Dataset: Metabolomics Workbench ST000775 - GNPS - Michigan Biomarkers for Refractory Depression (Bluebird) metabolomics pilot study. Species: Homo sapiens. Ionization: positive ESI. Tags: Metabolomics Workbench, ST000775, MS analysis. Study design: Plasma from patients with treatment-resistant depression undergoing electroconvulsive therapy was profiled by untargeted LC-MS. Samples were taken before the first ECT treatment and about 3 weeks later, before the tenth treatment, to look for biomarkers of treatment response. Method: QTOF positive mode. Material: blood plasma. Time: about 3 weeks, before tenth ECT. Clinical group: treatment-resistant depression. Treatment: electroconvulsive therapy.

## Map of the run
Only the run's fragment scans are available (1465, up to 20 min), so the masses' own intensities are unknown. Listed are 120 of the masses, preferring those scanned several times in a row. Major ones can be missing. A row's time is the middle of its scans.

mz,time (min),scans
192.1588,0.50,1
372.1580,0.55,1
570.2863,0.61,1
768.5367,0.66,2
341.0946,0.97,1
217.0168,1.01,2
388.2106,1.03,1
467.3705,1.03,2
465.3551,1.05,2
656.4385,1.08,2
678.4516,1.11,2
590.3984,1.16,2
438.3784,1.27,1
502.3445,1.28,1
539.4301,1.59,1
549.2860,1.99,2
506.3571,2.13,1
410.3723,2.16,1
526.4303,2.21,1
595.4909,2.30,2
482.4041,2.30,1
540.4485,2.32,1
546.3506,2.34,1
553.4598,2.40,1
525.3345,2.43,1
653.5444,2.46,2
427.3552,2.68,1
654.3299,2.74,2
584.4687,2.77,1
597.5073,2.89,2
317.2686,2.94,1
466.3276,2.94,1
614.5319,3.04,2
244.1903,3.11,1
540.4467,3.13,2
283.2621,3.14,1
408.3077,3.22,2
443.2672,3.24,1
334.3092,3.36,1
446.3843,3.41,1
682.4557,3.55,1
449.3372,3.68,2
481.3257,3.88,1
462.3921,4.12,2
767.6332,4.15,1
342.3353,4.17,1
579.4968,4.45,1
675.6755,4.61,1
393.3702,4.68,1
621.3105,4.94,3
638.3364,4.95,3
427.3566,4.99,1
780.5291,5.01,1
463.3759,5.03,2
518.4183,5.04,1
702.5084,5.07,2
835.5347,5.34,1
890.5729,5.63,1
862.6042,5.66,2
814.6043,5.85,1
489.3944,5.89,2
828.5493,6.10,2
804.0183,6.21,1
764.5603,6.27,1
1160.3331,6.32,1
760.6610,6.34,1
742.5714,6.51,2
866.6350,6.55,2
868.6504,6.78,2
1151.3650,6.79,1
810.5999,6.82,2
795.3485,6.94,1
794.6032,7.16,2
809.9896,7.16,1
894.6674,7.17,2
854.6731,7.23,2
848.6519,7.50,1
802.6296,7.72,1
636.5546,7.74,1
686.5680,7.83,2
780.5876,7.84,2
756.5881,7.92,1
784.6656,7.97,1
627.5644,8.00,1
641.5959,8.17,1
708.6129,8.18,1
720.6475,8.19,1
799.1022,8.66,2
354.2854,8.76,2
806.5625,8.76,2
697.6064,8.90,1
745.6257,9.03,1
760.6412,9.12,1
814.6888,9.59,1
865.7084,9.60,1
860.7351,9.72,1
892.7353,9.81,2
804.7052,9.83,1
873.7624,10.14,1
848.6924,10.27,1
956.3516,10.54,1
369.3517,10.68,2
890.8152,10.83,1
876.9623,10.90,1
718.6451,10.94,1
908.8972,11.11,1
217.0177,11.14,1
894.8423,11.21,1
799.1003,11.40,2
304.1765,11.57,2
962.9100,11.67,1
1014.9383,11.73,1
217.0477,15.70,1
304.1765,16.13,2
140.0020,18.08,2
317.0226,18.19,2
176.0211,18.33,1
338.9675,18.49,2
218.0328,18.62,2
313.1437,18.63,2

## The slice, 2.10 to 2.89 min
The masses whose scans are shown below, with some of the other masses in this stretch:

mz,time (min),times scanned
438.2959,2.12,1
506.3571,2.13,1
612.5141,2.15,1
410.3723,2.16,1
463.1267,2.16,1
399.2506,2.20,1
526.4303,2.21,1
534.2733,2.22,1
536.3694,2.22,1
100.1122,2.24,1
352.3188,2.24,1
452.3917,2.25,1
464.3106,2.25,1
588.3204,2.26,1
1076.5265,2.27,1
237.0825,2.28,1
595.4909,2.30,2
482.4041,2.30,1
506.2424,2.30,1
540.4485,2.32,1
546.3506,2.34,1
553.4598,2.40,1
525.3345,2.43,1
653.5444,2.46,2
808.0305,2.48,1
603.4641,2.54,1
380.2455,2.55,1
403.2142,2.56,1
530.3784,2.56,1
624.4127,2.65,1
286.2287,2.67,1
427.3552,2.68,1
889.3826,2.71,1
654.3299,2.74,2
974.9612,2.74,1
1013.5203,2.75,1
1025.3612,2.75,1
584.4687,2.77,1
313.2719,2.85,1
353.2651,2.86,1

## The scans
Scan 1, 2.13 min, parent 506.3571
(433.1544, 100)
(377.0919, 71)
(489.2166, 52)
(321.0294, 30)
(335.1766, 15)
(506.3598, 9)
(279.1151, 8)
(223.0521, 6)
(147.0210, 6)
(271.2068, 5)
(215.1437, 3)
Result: Ion formula probably C26H53NO6P+. Some main peaks are unassigned, so the spectrum may be mixed.

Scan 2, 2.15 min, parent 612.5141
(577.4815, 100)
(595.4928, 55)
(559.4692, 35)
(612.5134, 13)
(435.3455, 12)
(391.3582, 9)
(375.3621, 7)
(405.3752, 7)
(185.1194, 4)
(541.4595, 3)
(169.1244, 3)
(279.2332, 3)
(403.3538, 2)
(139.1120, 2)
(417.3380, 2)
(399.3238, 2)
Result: C36H70NO6+; most likely C36H66O6 as [M+NH4]+. No structure assigned. (p = 0.86)

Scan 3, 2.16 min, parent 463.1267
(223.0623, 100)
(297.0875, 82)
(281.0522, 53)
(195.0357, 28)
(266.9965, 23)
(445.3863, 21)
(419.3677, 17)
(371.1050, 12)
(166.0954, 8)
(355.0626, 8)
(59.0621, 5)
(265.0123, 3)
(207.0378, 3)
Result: Likely siloxane background ion. This scan alone may not settle the call. (p = 0.92)

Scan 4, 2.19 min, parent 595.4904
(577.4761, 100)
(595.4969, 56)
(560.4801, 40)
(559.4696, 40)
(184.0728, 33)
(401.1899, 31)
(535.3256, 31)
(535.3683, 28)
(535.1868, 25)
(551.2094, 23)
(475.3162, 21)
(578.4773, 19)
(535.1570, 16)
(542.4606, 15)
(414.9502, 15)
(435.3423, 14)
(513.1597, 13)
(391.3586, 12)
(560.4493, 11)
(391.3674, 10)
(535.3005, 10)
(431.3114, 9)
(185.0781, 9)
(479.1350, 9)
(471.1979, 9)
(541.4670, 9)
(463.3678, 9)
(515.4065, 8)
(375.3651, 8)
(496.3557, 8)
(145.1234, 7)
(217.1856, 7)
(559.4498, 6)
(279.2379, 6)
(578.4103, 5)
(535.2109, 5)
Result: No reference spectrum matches. Formula: undetermined. Neutral losses: 2 H2O to 559.4696. Low-mass fragments fit 145.1234 C8H17O2+.

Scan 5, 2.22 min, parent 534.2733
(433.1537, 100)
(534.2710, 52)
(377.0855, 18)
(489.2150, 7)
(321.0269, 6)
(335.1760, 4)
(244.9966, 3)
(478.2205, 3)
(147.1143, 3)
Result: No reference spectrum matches. Formula candidates: C29H41KN3O4+ 0.64. If right, neutral C29H41N3O4, [M+K]+.

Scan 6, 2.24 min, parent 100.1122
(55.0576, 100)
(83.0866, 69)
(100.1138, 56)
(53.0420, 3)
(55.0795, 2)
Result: Ion formula C6H14N+; adduct and structure open.

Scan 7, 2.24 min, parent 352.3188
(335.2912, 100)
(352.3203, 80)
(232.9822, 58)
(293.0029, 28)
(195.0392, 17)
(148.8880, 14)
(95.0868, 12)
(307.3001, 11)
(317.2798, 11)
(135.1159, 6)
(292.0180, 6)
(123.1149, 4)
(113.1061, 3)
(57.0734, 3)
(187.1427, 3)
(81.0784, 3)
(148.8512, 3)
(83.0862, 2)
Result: Ion formula probably C22H42NO2+. This scan alone may not settle the call.

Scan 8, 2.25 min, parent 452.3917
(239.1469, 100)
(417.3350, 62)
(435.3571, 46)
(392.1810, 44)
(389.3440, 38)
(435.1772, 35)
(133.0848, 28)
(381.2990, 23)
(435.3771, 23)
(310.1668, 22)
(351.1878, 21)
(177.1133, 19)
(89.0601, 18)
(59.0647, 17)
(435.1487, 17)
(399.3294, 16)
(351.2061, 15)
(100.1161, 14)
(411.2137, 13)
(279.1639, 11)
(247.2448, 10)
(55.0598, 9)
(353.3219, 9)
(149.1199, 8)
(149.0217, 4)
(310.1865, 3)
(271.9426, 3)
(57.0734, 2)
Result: Ion formula probably C24H54NO6+. Some main peaks are unassigned, so the spectrum may be mixed.

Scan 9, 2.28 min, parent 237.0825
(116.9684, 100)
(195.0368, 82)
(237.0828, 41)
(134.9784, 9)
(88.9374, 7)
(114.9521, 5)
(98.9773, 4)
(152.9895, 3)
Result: Likely inorganic or metal-containing ion. (p = 0.93)

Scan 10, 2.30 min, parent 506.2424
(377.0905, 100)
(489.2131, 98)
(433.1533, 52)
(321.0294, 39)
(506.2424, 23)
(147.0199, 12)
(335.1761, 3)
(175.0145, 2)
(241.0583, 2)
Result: C23H42NO7P2+; most likely C23H38O7P2 as [M+NH4]+. No structure assigned. (p = 0.81).
Chance of each structure for C23H38O7P2 [M+NH4]+: CC(C)(C)c1cc(C(C)(C)C)c(OP2OCC3(CO2)COP(=O)(O)OC3)c(C(C)(C)C)c1 (in silico) 18% | none of these 82%

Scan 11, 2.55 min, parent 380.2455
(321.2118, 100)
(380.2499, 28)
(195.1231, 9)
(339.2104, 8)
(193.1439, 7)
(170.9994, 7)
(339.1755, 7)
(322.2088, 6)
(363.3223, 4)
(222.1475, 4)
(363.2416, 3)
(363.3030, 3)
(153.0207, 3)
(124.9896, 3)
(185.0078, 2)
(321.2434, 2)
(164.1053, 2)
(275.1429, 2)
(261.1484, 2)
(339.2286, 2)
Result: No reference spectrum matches. Formula candidates: C18H38NO5S+ 0.24.

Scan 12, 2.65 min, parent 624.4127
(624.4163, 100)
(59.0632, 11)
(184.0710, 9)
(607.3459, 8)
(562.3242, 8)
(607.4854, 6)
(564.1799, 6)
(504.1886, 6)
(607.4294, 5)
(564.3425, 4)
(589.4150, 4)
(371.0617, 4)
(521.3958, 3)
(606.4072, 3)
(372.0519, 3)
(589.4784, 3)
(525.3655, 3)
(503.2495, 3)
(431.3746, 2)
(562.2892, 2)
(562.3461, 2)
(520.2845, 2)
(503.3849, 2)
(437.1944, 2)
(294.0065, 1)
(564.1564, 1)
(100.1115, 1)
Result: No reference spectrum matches. Formula: undetermined. Neutral losses: H2O to 606.4072. Low-mass fragments fit 100.1115 C6H14N+.

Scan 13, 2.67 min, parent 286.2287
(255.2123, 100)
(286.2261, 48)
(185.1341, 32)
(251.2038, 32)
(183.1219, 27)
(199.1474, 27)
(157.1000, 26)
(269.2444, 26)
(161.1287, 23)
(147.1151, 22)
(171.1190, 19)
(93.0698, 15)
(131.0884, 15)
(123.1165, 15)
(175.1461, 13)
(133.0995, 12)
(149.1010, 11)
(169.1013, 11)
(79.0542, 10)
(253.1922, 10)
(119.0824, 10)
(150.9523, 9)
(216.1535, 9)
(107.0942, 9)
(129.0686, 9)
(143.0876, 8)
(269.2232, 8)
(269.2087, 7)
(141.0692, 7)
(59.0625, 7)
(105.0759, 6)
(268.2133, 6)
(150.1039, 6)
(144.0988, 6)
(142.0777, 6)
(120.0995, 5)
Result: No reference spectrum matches. Formula: undetermined. Low-mass fragments fit 169.1013 C13H13+, 123.1165 C9H15+, 93.0698 C7H9+, 79.0542 C6H7+.

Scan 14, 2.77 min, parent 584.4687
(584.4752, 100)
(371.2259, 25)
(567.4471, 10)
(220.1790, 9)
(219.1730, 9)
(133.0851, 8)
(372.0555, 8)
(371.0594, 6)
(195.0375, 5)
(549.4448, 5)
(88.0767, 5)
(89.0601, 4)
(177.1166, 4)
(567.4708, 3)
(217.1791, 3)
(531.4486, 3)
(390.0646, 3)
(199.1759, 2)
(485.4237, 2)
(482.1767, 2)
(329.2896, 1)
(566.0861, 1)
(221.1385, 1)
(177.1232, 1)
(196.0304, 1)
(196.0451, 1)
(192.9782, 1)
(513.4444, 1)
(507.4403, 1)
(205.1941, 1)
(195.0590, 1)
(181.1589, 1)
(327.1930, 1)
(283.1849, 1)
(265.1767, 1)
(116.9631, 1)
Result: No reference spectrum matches. Formula: undetermined. Neutral losses: NH3 to 567.4471. Low-mass fragments fit 89.0601 C4H9O2+, 88.0767 C4H10NO+.

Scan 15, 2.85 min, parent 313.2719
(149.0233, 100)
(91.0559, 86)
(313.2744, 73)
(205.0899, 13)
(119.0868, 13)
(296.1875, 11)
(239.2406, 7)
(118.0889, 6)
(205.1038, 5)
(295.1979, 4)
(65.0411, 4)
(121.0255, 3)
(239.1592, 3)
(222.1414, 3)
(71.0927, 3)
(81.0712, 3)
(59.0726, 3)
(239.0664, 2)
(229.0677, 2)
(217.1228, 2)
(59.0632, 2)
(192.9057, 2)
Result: Ion formula probably C19H37O3+. This ion alone may not settle the call.

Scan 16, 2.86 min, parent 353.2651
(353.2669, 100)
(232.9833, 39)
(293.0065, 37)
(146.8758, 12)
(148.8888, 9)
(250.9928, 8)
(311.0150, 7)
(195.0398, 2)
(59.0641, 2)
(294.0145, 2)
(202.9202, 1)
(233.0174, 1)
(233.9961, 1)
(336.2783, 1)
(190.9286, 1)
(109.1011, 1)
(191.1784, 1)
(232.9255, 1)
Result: Ion formula C19H38NaO4+; adduct and structure open. This ion alone may not settle the call.

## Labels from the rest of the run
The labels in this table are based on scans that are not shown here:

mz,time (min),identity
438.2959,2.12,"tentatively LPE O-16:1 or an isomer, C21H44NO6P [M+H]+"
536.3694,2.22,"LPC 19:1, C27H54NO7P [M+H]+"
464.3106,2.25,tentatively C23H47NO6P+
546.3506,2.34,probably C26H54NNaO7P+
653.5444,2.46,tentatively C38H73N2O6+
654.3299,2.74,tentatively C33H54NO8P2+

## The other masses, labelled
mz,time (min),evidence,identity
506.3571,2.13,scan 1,tentatively C26H53NO6P+ (the spectrum may be mixed)
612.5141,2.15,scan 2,probably C36H66O6 [M+NH4]+
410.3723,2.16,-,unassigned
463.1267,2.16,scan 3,probably a siloxane background ion
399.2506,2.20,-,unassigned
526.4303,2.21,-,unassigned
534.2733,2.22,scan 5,unassigned
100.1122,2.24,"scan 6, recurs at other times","probably C6H14N+ (perhaps background, or a peak's tail)"
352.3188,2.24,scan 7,tentatively C22H42NO2+
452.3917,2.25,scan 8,tentatively C24H54NO6+ (the spectrum may be mixed)
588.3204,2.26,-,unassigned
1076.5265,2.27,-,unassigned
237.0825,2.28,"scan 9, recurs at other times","probably an inorganic or metal-containing ion (perhaps background, or a peak's tail)"
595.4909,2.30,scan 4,unassigned
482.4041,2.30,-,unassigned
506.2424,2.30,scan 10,probably C23H38O7P2 [M+NH4]+
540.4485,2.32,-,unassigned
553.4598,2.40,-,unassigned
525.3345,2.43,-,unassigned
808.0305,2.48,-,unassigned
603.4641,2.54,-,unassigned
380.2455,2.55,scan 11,unassigned
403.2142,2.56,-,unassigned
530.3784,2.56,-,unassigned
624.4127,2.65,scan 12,unassigned
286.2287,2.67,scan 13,unassigned
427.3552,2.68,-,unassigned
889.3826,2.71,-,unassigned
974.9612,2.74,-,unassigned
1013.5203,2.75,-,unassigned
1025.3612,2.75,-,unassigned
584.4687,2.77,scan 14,unassigned
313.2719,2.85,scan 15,tentatively C19H37O3+
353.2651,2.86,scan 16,probably C19H38NaO4+